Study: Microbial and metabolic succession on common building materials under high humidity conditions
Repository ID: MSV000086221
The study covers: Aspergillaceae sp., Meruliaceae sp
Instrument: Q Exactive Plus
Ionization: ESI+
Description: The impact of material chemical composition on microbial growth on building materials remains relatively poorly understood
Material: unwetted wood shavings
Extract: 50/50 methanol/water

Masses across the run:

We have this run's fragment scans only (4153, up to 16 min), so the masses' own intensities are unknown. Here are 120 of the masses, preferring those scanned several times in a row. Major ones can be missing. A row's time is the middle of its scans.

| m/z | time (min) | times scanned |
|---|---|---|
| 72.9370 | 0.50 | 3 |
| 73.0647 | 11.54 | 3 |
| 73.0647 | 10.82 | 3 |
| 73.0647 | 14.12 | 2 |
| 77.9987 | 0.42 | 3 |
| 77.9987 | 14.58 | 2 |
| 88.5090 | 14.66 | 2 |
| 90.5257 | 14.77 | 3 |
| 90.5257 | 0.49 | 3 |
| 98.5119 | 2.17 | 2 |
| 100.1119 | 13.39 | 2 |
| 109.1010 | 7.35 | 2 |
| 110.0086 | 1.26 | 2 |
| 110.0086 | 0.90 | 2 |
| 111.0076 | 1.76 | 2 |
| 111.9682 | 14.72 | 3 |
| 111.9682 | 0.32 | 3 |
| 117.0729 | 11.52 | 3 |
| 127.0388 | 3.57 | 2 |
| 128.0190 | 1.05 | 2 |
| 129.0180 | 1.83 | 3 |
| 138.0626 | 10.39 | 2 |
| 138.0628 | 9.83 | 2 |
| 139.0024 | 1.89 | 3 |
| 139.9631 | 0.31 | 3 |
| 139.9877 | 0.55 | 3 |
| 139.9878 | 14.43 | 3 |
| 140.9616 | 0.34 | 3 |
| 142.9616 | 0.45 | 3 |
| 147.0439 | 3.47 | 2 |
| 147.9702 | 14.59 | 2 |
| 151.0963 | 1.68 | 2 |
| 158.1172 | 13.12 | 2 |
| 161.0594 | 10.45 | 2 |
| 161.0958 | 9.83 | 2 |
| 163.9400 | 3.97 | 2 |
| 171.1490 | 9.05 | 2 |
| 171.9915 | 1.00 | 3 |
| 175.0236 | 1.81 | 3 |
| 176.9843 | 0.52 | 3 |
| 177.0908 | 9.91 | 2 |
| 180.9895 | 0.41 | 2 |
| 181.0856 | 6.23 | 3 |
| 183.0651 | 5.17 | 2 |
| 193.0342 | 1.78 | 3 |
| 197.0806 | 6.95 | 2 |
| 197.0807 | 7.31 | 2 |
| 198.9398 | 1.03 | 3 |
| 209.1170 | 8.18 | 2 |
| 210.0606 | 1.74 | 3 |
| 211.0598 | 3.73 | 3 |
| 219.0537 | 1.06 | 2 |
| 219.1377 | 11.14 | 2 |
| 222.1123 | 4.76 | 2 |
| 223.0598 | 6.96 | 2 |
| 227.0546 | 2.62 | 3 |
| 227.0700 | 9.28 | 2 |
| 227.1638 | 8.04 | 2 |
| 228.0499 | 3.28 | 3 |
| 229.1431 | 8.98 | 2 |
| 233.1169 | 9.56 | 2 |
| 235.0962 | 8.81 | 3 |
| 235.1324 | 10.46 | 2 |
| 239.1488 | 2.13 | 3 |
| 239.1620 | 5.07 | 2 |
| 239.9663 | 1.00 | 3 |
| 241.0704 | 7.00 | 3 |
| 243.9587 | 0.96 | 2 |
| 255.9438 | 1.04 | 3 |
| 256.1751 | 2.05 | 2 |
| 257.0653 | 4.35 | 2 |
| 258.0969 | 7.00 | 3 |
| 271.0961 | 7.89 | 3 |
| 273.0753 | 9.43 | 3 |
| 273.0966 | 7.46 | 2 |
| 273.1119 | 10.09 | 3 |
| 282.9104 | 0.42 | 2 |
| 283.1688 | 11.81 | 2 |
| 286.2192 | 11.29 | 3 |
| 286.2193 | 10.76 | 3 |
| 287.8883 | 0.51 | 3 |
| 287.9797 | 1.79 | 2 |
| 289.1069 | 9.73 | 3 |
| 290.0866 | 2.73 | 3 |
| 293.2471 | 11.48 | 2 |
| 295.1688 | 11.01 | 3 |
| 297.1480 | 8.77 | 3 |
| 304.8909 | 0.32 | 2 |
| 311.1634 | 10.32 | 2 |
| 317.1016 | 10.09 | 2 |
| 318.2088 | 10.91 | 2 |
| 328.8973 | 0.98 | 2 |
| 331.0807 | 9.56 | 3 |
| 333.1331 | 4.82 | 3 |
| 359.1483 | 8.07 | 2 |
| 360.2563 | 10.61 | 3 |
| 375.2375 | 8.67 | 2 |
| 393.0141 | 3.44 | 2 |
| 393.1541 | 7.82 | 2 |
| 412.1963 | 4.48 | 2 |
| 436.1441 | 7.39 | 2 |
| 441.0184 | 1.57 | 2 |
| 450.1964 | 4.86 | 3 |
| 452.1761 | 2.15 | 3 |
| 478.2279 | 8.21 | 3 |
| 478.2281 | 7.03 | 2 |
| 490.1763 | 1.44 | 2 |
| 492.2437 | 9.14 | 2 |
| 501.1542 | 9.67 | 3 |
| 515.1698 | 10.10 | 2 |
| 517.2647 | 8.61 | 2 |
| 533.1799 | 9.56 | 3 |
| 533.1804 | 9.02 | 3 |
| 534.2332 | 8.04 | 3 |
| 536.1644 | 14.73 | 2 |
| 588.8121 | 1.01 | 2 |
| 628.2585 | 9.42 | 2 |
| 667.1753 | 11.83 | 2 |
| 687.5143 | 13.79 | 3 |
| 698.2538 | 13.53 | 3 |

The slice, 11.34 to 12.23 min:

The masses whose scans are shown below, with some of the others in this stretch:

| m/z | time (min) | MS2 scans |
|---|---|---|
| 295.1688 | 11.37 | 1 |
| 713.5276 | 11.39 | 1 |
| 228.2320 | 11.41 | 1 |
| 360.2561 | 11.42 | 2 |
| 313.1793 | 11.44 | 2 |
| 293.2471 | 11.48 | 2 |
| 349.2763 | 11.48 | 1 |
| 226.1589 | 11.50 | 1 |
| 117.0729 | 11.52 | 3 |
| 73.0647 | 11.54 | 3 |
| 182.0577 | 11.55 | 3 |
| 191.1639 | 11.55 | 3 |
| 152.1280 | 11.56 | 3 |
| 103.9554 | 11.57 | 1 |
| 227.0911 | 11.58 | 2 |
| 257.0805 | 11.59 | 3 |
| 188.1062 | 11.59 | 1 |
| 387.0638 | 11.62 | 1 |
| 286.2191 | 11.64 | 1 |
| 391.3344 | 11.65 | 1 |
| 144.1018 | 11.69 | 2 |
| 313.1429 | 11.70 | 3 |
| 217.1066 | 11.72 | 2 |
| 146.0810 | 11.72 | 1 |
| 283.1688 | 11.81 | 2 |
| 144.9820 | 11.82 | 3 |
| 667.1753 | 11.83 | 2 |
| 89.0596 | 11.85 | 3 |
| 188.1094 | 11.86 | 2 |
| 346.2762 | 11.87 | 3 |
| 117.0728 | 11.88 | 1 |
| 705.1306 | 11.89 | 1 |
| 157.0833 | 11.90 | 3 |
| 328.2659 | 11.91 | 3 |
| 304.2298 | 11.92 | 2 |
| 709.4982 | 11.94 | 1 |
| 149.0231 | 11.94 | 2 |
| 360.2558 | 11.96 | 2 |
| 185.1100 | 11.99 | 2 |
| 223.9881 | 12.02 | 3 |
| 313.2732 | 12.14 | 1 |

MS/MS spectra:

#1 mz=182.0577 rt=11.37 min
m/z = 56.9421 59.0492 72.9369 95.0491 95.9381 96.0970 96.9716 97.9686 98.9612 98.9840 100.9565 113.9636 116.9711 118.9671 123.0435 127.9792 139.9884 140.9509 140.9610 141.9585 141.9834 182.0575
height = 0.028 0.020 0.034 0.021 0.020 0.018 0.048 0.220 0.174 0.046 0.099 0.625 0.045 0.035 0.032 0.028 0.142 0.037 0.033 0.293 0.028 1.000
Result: Best ion formula, uncertain: C7H13KNO2+. Another ion of the same compound would help confirm this. Much of the strong signal is not assigned to this ion.

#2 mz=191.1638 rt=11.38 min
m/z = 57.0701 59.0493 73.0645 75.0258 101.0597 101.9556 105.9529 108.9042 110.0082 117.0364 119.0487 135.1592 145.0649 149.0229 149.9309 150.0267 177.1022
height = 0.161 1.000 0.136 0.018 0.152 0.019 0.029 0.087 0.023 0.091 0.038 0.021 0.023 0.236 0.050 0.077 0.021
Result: C10H23O3+; most likely C10H22O3 as [M+H]+. No structure assigned.
Assigned peaks:
- 101.0597 C5H9O2+
- 73.0645 C4H9O+
- 59.0493 C3H7O+
- 57.0701 C4H9+
Structure candidates for C10H22O3 [M+H]+, most likely first:
- 1-(1-butoxypropan-2-yloxy)propan-2-ol, CCCCOCC(C)OCC(C)O 17%
- 3-(3-butoxypropoxy)propan-1-ol, CCCCOCCCOCCCO (in silico) 3%
- other 80%

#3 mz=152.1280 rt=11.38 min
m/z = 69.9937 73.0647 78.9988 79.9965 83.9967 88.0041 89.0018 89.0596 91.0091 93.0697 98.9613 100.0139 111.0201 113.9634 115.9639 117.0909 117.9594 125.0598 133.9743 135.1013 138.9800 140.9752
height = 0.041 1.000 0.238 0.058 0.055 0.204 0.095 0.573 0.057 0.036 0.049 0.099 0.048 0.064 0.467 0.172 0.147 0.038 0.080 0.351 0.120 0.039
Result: [M+NH4]+ of C6H14O3; best candidate, uncertain: 2-(2-Ethoxyethoxy)ethanol, CCOCCOCCO. Likely class: Organooxygen compounds.
Assigned peaks:
- 135.1013 C6H15O3+ (NH3 lost)
- 117.0909 C6H13O2+ (H2O + NH3 lost)
- 89.0596 C4H9O2+
- 73.0647 C4H9O+
Structure candidates for C6H14O3 [M+NH4]+, most likely first:
- 2-(2-Ethoxyethoxy)ethanol, CCOCCOCCO 67%
- other 33%

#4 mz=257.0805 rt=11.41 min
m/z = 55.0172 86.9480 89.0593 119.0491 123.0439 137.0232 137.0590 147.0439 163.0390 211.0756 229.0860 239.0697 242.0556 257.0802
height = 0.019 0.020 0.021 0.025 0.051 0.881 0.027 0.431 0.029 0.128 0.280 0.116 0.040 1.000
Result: C15H13O4+; most likely C15H12O4 as [M+H]+. No structure assigned.
Assigned peaks:
- 257.0802 C15H13O4+ (precursor)
- 239.0697 C15H11O3+ (H2O lost)
- 229.0860 C14H13O3+ (CO lost)
- 211.0756 C14H11O2+ (CH2O2 lost)
- 147.0439 C9H7O2+
- 137.0232 C7H5O3+
- 123.0439 C7H7O2+
Structure candidates for C15H12O4 [M+H]+, most likely first:
- isoliquiritigenin, O=C(C=Cc1ccc(O)cc1)c1ccc(O)cc1O 25%
- Liquiritigenin, O=C1CC(c2ccc(O)cc2)Oc2cc(O)ccc21 11%
- O=C1C(=C2C=CC(O)=CC2)COc2cc(O)ccc21 8%
- 2-Dehydro-O-desmethylangolensin, C=C(C(=O)c1ccc(O)cc1O)c1ccc(O)cc1 4%
- other 52%

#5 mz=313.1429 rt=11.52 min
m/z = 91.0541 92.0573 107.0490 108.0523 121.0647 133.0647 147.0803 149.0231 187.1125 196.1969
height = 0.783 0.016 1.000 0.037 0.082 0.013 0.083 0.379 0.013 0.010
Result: C19H21O4+; most likely C19H20O4 as [M+H]+. No structure assigned.
Assigned peaks:
- 149.0231 C8H5O3+
- 147.0803 C10H11O+
- 121.0647 C8H9O+
- 107.0490 C7H7O+
- 91.0541 C7H7+

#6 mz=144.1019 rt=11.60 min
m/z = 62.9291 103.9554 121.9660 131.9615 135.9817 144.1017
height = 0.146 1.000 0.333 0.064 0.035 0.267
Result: Best ion formula, uncertain: C7H14NO2+. Much of the strong signal is not assigned to this ion.

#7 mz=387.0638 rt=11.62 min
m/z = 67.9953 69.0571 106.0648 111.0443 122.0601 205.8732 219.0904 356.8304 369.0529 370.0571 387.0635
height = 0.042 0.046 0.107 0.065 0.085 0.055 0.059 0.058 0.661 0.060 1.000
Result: C18H15N2O6S+; most likely C18H14N2O6S as [M+H]+. No structure assigned. Likely class: Naphthalenes.
Assigned peaks:
- 387.0635 C18H15N2O6S+ (precursor)
- 369.0529 C18H13N2O5S+ (H2O lost)
- 219.0904 C15H11N2+
- 122.0601 C7H8NO+
- 111.0443 C6H7O2+
- 106.0648 C7H8N+
Structure candidates for C18H14N2O6S [M+H]+, most likely first:
- Cc1ccc(N=Nc2c(O)c(C(=O)O)cc3ccccc23)c(S(=O)(=O)O)c1 46%
- Cc1ccccc1N=Nc1c(O)c(C(=O)O)cc2cc(S(=O)(=O)O)ccc12 (in silico) 6%
- other 48%

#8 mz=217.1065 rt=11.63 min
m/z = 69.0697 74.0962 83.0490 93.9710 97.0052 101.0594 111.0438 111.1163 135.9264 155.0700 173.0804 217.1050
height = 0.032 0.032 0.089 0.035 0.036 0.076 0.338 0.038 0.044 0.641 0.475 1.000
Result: Ranked ion formulas (unconfirmed): C10H17O5+, score 0.87. The first would be C10H16O5 as [M+H]+. If C10H17O5+: fragments: 173.0804 C8H13O4+, 155.0700 C8H11O3+, 111.1163 C8H15+, 111.0438 C6H7O2+, 101.0594 C5H9O2+, 83.0490 C5H7O+, 69.0697 C5H9+. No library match.

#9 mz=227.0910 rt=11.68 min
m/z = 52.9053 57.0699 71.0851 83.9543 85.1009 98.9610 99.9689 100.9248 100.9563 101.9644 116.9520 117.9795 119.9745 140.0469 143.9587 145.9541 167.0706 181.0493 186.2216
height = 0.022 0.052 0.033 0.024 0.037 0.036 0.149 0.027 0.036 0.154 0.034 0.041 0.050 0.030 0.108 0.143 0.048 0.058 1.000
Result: C11H15O5+; most likely C11H14O5 as [M+H]+. No structure assigned. Much of the strong signal is not assigned to this ion.

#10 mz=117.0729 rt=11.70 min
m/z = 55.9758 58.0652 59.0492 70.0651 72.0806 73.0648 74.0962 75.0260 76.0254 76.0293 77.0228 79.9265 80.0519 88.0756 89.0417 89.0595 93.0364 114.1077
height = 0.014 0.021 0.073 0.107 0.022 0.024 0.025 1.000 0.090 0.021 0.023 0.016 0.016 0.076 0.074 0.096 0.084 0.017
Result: Mass differences fit C3H6 to 75.0260. Formula: undetermined. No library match.

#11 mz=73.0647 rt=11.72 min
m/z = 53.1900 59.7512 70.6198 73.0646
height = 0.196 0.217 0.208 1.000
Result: Best ion formula, uncertain: C4H9O+. A better scan would help confirm this.

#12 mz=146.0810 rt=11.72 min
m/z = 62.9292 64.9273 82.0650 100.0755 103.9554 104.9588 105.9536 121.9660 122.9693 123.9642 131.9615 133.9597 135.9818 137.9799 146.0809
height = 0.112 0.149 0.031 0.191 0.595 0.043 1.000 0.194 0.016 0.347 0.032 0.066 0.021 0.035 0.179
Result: Best ion formula, uncertain: C6H12NO3+. Much of the strong signal is not assigned to this ion.

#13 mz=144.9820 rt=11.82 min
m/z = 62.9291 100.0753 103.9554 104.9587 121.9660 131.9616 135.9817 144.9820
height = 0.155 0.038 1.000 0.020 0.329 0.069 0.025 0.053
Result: Reads as inorganic or metal-containing ion.

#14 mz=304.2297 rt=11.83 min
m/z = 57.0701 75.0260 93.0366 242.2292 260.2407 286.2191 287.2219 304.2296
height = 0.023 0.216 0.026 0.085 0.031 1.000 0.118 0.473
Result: Mass differences fit H2O to 286.2191. Ranked ion formulas (unconfirmed): C16H34NO2S+, score 0.44. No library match.

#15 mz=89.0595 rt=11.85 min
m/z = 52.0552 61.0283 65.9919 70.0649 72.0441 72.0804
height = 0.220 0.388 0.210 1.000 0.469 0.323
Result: Mass differences fit C2H4 to 61.0283. Small ions: 61.0283 C2H5O2+. Formula: undetermined. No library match.

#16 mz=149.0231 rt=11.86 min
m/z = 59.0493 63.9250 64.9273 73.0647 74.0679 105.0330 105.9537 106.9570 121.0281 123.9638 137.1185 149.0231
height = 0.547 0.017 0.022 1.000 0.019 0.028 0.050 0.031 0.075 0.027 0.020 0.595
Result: The ion is C8H5O3+. A better scan would help confirm this. Much of the strong signal is not assigned to this ion.

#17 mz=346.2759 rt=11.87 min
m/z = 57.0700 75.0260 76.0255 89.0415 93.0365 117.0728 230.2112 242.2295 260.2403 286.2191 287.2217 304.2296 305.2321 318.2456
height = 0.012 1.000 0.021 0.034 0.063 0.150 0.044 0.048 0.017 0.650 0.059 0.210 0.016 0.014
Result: Mass differences fit C3H6 to 304.2296. Ranked ion formulas (unconfirmed): C19H40NO2S+, score 0.16. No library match.

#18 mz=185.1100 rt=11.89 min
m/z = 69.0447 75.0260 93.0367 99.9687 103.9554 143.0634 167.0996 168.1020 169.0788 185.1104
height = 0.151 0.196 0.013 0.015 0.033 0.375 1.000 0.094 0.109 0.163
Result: Mass differences fit H2O to 167.0996, C3H6 to 143.0634. Small ions: 69.0447 C3H5N2+. Formula: undetermined. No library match.

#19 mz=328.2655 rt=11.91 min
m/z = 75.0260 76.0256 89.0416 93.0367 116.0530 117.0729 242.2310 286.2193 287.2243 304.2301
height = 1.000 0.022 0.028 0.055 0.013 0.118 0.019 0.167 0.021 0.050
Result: Mass differences fit C3H6 to 286.2193. Ranked ion formulas (unconfirmed): C19H38NOS+, score 0.09. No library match.

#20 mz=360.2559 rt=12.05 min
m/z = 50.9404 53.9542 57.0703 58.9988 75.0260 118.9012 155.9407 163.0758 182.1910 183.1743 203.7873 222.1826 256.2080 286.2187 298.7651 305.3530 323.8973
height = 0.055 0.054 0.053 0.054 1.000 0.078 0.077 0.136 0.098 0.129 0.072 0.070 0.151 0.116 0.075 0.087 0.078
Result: Best ion formula, uncertain: C19H38NO3S+. Another ion of the same compound would help confirm this.
Assigned peaks:
- 286.2187 C16H32NOS+ (C3H6O2 lost)
- 256.2080 C15H30NS+
- 183.1743 C12H23O+
- 182.1910 C12H24N+
- 163.0758 C10H11O2+
- 75.0260 C3H7S+
- 57.0703 C4H9+

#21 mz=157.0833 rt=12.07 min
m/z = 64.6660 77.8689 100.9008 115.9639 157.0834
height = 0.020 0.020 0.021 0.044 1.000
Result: The ion is C6H14NaO3+. Another ion of the same compound would help confirm this.

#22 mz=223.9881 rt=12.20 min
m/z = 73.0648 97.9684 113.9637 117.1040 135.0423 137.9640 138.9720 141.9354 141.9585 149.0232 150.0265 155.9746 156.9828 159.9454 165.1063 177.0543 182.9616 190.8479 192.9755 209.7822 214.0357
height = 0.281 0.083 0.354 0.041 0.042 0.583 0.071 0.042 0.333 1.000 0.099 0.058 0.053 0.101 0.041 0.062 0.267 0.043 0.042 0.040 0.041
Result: Reads as inorganic or metal-containing ion.

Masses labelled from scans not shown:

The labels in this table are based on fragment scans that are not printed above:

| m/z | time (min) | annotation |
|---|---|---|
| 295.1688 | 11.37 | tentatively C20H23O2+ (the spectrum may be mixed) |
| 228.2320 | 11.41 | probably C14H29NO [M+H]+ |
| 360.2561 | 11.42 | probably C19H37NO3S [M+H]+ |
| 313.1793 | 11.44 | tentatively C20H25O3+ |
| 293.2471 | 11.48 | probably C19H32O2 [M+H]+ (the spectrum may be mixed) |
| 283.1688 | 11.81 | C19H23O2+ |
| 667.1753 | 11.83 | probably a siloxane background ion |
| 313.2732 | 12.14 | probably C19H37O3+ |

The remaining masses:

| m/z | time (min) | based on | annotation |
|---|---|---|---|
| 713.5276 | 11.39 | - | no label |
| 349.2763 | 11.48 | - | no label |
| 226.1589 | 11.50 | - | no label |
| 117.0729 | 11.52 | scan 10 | no label |
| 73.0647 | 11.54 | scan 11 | tentatively C4H9O+ |
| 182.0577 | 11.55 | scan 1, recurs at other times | tentatively C7H13KNO2+ (the spectrum may be mixed) (perhaps background, or a peak's tail) |
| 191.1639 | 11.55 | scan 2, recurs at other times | probably C10H22O3 [M+H]+ (perhaps background, or a peak's tail) |
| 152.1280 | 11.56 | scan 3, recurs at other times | tentatively 2-(2-Ethoxyethoxy)ethanol, C6H14O3 [M+NH4]+, usually a lab contaminant (perhaps background, or a peak's tail) |
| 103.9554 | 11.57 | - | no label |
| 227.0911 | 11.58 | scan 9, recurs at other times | probably C11H14O5 [M+H]+ (the spectrum may be mixed) (perhaps background, or a peak's tail) |
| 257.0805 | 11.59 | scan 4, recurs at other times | probably C15H12O4 [M+H]+ (perhaps background, or a peak's tail) |
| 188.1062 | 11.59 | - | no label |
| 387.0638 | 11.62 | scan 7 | probably C18H14N2O6S [M+H]+ |
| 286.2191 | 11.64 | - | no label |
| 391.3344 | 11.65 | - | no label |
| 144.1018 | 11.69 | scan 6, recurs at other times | tentatively C7H14NO2+ (the spectrum may be mixed) (perhaps background, or a peak's tail) |
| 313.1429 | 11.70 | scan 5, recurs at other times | probably C19H20O4 [M+H]+ (perhaps background, or a peak's tail) |
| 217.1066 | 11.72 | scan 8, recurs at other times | no label (perhaps background, or a peak's tail) |
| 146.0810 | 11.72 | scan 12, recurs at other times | tentatively C6H12NO3+ (the spectrum may be mixed) (perhaps background, or a peak's tail) |
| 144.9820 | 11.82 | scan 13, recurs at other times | probably an inorganic or metal-containing ion (perhaps background, or a peak's tail) |
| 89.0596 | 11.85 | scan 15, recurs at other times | no label (perhaps background, or a peak's tail) |
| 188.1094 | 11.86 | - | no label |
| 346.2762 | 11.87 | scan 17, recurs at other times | no label (perhaps background, or a peak's tail) |
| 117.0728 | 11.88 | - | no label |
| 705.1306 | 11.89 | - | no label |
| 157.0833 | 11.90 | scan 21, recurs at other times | probably C6H14NaO3+ (perhaps background, or a peak's tail) |
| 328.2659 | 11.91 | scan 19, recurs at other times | no label (perhaps background, or a peak's tail) |
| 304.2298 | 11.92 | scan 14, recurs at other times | no label (perhaps background, or a peak's tail) |
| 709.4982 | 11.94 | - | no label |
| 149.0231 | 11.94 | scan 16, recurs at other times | probably C8H5O3+ (the spectrum may be mixed) (perhaps background, or a peak's tail) |
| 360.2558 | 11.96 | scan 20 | tentatively C19H38NO3S+ |
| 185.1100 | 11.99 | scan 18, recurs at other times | no label (perhaps background, or a peak's tail) |
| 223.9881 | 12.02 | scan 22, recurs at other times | probably an inorganic or metal-containing ion (perhaps background, or a peak's tail) |